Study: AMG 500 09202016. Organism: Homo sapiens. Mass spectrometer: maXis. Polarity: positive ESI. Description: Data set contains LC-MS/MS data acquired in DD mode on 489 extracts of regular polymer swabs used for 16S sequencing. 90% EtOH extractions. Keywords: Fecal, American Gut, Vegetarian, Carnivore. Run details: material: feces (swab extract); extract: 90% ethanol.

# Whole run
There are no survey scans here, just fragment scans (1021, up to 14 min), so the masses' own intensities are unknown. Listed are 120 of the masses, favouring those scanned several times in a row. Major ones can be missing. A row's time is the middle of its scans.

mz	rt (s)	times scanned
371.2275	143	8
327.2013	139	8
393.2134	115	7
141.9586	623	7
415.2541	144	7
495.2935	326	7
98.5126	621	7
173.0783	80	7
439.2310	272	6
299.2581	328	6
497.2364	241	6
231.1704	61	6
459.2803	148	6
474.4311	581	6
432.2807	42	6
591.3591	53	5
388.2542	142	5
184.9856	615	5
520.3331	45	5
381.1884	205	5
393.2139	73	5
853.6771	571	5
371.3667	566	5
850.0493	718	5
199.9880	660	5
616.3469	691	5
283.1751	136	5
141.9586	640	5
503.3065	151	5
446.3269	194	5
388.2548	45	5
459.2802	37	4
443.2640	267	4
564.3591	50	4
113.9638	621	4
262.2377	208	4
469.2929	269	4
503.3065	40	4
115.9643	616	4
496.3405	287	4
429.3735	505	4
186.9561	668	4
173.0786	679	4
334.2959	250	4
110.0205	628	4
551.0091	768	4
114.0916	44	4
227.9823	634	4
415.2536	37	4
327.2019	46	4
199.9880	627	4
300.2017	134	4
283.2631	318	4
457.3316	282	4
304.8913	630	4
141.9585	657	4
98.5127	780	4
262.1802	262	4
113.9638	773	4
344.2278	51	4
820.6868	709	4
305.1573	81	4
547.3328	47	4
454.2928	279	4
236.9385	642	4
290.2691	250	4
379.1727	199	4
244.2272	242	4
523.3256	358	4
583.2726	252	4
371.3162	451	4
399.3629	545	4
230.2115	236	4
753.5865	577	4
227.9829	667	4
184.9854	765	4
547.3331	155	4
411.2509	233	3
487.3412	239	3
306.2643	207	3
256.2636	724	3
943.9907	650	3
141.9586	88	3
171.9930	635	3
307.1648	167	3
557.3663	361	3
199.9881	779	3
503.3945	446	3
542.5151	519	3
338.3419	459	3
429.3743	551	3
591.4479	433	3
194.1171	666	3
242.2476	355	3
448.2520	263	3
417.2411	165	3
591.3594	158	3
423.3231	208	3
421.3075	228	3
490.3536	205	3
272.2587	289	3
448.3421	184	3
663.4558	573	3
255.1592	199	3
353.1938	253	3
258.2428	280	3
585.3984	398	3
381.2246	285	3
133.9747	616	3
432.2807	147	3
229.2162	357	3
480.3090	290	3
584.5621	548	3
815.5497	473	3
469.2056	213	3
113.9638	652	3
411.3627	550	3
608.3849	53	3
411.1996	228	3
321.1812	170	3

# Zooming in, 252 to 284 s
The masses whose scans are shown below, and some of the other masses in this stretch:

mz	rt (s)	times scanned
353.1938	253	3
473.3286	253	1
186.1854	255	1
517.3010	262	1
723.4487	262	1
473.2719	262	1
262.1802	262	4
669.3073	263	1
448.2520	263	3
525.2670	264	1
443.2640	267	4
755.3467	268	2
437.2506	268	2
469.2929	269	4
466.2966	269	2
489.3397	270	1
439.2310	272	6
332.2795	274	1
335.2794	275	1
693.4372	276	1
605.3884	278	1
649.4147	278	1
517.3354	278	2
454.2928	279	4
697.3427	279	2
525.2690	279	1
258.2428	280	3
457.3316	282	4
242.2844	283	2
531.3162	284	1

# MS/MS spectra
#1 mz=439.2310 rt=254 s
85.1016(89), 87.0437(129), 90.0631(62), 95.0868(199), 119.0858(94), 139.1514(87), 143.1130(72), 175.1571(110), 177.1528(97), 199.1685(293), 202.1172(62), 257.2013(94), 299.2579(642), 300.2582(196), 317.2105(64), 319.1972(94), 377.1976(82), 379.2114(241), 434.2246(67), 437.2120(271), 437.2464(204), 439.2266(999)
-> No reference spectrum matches. No formula scored well. Low-mass fragments fit 119.0858 C9H11+, 87.0437 C4H7O2+, 85.1016 C6H13+.

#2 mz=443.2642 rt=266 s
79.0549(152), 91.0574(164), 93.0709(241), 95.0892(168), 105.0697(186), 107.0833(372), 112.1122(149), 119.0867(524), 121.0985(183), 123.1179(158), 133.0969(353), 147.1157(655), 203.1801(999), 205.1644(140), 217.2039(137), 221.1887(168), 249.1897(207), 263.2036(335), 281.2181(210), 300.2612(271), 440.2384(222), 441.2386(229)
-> Composition C23H39O8+; not identified further.

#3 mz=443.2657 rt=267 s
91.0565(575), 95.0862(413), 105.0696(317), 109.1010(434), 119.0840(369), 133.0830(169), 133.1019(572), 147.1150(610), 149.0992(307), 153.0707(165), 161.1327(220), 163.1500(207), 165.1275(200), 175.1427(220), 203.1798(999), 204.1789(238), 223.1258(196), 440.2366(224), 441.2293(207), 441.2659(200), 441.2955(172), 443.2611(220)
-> Ion formula probably C23H39O8+. A better scan would help confirm this.

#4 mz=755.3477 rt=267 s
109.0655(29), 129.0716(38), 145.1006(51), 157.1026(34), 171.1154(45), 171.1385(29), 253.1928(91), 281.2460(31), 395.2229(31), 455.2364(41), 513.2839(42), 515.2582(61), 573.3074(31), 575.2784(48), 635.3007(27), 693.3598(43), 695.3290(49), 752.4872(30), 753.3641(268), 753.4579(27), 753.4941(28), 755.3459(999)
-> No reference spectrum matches. No formula scored well. Losses from the precursor: C2H4O2 to 695.3290. Low-mass fragments fit 171.1385 C10H19O2+.

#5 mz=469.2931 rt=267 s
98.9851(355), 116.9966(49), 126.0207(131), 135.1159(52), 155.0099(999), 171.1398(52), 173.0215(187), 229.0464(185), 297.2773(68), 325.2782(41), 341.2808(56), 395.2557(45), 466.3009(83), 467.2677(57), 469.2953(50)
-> A weak lead: LPG O-16:1, C22H45O8P, [M+H]+. Estimated probability 0.56.
Peak assignments: 469.2953 = C22H46O8P+ precursor; 395.2557 = C19H40O6P+ (loss of C3H6O2); 229.0464 = C6H14O7P+; 173.0215 = C3H10O6P+; 155.0099 = C3H8O5P+; 98.9851 = H4O4P+

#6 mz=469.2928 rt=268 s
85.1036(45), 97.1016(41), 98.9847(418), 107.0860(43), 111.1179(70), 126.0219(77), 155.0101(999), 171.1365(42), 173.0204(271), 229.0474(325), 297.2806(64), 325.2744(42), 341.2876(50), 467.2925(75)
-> Likely the lipid LPG O-16:1 (C22H45O8P, [M+H]+). Estimated probability 0.90.
Peak assignments: 325.2744 = C20H37O3+; 229.0474 = C6H14O7P+; 173.0204 = C3H10O6P+; 155.0101 = C3H8O5P+; 111.1179 = C8H15+; 107.0860 = C8H11+; 98.9847 = H4O4P+; 97.1016 = C7H13+

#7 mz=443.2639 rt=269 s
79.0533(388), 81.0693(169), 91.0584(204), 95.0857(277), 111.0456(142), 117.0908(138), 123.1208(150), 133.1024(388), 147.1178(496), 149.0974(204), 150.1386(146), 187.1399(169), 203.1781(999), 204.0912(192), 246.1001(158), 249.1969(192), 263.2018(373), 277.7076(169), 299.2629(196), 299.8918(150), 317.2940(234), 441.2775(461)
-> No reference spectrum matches. No formula scored well. Losses from the precursor: C6H12O6 to 263.2018. Low-mass fragments fit 117.0908 C6H13O2+, 95.0857 C7H11+.

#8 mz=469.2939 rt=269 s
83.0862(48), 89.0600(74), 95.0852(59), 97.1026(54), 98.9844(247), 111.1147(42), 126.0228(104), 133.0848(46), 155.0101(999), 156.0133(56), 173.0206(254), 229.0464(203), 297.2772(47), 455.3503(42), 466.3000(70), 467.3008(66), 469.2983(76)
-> Likely the lipid LPG O-16:1 (C22H45O8P, [M+H]+). Estimated probability 0.89.
Peak assignments: 469.2983 = C22H46O8P+ precursor; 229.0464 = C6H14O7P+; 173.0206 = C3H10O6P+; 155.0101 = C3H8O5P+; 98.9844 = H4O4P+; 95.0852 = C7H11+; 89.0600 = C4H9O2+; 83.0862 = C6H11+

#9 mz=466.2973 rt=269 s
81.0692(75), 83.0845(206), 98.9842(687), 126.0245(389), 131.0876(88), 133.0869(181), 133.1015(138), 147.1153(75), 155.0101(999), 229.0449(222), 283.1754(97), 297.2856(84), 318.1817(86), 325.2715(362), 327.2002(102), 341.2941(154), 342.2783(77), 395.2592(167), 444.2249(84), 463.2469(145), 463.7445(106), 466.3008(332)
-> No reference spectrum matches. No formula scored well. Low-mass fragments fit 133.1015 C10H13+.

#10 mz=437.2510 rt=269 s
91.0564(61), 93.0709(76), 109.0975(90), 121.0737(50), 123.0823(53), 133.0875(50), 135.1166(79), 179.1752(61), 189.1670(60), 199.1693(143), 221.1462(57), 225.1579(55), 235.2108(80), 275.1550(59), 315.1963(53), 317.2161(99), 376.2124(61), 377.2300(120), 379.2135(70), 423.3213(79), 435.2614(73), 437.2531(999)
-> Ion formula probably C22H38NaO7+.

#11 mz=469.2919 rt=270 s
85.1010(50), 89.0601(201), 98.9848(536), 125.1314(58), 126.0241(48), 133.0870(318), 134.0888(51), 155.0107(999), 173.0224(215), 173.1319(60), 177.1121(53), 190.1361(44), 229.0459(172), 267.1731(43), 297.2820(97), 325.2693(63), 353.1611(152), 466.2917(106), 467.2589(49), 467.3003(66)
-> Likely the lipid LPG O-16:1 (C22H45O8P, [M+H]+). A better scan would help confirm this. Estimated probability 0.88.
Peak assignments: 267.1731 = C12H28O4P+; 177.1121 = C8H17O4+; 173.1319 = C13H17+; 155.0107 = C3H8O5P+; 133.0870 = C6H13O3+; 98.9848 = H4O4P+; 89.0601 = C4H9O2+; 85.1010 = C6H13+

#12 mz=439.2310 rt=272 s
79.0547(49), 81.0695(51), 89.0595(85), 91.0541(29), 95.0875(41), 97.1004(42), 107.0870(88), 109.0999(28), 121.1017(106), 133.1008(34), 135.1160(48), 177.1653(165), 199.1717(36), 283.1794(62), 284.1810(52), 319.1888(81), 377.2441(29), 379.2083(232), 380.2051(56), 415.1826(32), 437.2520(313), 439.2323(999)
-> Ion formula probably C21H36NaO8+.

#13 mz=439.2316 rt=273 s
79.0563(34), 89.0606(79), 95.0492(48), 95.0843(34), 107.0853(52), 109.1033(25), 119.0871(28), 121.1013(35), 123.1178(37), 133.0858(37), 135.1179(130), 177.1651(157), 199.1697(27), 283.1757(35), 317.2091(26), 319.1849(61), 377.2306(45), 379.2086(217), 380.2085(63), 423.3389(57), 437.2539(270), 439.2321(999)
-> Ion formula probably C21H36NaO8+. A better scan would help confirm this. Estimated probability 0.79.
Peak assignments: 439.2321 = C21H36NaO8+ precursor; 379.2086 = C19H32NaO6+ (loss of C2H4O2); 377.2306 = C20H34NaO5+ (loss of CH2O3); 317.2091 = C18H30NaO3+ (loss of C3H6O5); 283.1757 = C12H27O7+ (loss of C9H9NaO); 199.1697 = C12H23O2+; 135.1179 = C10H15+; 133.0858 = C6H13O3+; 123.1178 = C9H15+; 121.1013 = C9H13+; 107.0853 = C8H11+; 95.0492 = C6H7O+; 89.0606 = C4H9O2+

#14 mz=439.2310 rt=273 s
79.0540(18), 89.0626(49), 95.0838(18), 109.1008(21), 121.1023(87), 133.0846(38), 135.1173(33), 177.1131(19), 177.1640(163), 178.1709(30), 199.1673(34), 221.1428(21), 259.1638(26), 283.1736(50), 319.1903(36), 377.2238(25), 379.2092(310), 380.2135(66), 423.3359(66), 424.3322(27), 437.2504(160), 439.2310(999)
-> Ion formula probably C21H36NaO8+. A better scan would help confirm this. Estimated probability 0.80.
Peak assignments: 439.2310 = C21H36NaO8+ precursor; 379.2092 = C19H32NaO6+ (loss of C2H4O2); 319.1903 = C19H27O4+; 177.1640 = C13H21+; 177.1131 = C8H17O4+; 135.1173 = C10H15+; 121.1023 = C9H13+; 109.1008 = C8H13+; 79.0540 = C6H7+

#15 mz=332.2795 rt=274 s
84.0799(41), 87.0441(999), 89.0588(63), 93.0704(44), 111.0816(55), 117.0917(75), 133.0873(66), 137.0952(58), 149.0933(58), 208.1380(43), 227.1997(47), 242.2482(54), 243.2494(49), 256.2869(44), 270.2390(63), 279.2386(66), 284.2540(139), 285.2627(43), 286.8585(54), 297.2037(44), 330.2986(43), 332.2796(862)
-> Ion formula probably C18H38NO4+. Estimated probability 0.75.
Peak assignments: 332.2796 = C18H38NO4+ precursor; 242.2482 = C15H32NO+ (loss of C3H6O3); 117.0917 = C6H13O2+; 93.0704 = C7H9+; 87.0441 = C4H7O2+; 84.0799 = C5H10N+

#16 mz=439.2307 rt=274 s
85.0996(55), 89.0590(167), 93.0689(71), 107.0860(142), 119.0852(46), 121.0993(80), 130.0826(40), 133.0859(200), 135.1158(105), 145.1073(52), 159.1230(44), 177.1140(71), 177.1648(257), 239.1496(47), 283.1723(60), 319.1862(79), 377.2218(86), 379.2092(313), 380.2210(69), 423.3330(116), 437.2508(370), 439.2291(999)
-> Ion formula probably C21H36NaO8+. A better scan would help confirm this. Estimated probability 0.80.
Peak assignments: 439.2291 = C21H36NaO8+ precursor; 380.2210 = C21H32O6+•; 379.2092 = C19H32NaO6+ (loss of C2H4O2); 239.1496 = C10H23O6+; 177.1648 = C13H21+; 133.0859 = C6H13O3+; 119.0852 = C9H11+; 107.0860 = C8H11+; 89.0590 = C4H9O2+

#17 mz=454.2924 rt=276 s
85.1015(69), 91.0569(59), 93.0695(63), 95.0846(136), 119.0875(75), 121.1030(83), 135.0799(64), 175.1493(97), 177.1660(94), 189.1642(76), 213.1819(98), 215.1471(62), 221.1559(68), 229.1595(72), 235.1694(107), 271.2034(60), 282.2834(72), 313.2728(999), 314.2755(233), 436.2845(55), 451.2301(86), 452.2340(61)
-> Lipid: LPE 16:0 (C21H44NO7P, [M+H]+).
Peak assignments: 235.1694 = C15H23O2+; 229.1595 = C16H21O+; 189.1642 = C14H21+; 135.0799 = C9H11O+; 95.0846 = C7H11+; 93.0695 = C7H9+; 85.1015 = C6H13+

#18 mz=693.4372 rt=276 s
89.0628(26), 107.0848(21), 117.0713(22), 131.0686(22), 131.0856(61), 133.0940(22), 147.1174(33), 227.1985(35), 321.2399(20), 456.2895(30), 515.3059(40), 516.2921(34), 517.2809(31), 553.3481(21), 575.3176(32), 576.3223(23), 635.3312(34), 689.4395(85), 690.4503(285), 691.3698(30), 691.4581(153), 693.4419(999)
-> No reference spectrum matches. No formula scored well. Low-mass fragments fit 147.1174 C11H15+, 131.0856 C10H11+.

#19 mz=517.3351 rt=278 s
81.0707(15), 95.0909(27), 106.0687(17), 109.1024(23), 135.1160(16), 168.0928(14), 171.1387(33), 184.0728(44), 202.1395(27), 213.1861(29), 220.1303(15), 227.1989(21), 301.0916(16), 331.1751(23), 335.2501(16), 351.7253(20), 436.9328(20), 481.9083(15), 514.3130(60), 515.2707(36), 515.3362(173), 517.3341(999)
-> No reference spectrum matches. No formula scored well.

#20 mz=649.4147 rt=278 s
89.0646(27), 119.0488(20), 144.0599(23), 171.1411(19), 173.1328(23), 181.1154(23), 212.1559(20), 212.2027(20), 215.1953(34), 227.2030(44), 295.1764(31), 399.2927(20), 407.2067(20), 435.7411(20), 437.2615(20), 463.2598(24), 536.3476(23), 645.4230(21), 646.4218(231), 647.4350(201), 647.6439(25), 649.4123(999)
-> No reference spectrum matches. No formula scored well. Low-mass fragments fit 173.1328 C13H17+, 119.0488 C8H7O+.

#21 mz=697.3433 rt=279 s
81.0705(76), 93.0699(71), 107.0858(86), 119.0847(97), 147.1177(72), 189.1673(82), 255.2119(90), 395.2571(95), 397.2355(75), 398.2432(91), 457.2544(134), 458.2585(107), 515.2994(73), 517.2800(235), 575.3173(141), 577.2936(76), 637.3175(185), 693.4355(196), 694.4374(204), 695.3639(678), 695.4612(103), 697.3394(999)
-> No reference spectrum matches. No formula scored well. Losses from the precursor: C6H12O6 to 517.2800. Low-mass fragments fit 107.0858 C8H11+, 93.0699 C7H9+, 81.0705 C6H9+.

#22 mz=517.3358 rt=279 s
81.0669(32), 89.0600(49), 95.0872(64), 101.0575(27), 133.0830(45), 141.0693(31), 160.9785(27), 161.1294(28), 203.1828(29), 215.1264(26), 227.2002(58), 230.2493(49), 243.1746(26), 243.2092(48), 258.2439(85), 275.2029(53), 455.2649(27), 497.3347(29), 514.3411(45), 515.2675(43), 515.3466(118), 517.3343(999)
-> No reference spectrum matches. No formula scored well. Low-mass fragments fit 89.0600 C4H9O2+. Possible markers: 89.0600 (polyethylene glycol unit).

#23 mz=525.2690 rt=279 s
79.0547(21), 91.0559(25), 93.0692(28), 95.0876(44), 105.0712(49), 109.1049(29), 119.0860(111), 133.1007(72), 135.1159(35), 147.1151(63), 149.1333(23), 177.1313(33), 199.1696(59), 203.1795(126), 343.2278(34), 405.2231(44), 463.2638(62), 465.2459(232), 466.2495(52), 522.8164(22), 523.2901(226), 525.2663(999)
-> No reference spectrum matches. No formula scored well. Low-mass fragments fit 119.0860 C9H11+, 79.0547 C6H7+.

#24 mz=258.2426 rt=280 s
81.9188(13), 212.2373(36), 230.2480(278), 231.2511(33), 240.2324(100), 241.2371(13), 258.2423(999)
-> Ion C15H32NO2+, likely [M+H]+ of C15H31NO2; structure open. Estimated probability 0.94.
Peak assignments: 258.2423 = C15H32NO2+ precursor; 240.2324 = C15H30NO+ (loss of H2O); 230.2480 = C14H32NO+ (loss of CO); 212.2373 = C14H30N+ (loss of CH2O2)

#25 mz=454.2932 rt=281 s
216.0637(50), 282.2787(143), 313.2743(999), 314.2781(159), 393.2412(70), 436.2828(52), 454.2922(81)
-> Fragments are those of a lysophosphatidylethanolamine. Mass fits LPE 16:0, C21H44NO7P, as [M+H]+.
Peak assignments: 454.2922 = C21H45NO7P+ precursor; 436.2828 = C21H43NO6P+ (loss of H2O); 393.2412 = C19H38O6P+ (loss of C2H7NO); 313.2743 = C19H37O3+ (loss of C2H8NO4P); 282.2787 = C18H36NO+ (loss of C3H9O6P); 216.0637 = C5H15NO6P+

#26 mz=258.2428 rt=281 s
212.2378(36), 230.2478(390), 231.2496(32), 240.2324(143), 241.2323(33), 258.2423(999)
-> Ion C15H32NO2+, likely [M+H]+ of C15H31NO2; structure open. Estimated probability 0.95.
Peak assignments: 258.2423 = C15H32NO2+ precursor; 240.2324 = C15H30NO+ (loss of H2O); 230.2478 = C14H32NO+ (loss of CO); 212.2378 = C14H30N+ (loss of CH2O2)

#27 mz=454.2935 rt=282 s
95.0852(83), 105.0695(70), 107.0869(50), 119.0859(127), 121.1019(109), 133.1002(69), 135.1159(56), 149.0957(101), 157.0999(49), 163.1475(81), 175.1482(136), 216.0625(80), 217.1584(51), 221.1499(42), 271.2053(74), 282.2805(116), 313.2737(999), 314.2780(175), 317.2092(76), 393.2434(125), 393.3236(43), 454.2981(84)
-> Lipid: LPE 16:0 (C21H44NO7P, [M+H]+).
Peak assignments: 454.2981 = C21H45NO7P+ precursor; 313.2737 = C19H37O3+ (loss of C2H8NO4P); 271.2053 = C19H27O+; 217.1584 = C15H21O+; 216.0625 = C5H15NO6P+; 175.1482 = C13H19+; 163.1475 = C12H19+; 149.0957 = C10H13O+; 121.1019 = C9H13+; 119.0859 = C9H11+; 105.0695 = C8H9+; 95.0852 = C7H11+

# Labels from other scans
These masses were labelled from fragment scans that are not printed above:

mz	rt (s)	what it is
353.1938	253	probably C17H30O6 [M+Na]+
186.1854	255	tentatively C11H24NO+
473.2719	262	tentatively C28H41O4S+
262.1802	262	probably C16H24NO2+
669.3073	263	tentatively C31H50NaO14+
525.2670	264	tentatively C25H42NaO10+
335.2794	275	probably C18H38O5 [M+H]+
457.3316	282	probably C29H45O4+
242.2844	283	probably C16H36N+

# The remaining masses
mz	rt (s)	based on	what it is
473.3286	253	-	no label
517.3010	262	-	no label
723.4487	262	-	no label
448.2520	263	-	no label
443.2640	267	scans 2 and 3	probably C23H39O8+
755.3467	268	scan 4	no label
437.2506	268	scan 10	tentatively C22H38NaO7+
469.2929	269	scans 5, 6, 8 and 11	likely LPG O-16:1, C22H45O8P [M+H]+
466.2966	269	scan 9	no label
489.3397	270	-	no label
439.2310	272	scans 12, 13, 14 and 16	tentatively C21H36NaO8+
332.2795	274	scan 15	tentatively C18H38NO4+
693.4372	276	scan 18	no label
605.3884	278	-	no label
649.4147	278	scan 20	no label
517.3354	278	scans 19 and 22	no label
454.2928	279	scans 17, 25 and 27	LPE 16:0, C21H44NO7P [M+H]+
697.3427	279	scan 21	no label
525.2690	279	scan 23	no label
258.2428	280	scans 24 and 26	probably C15H31NO2 [M+H]+
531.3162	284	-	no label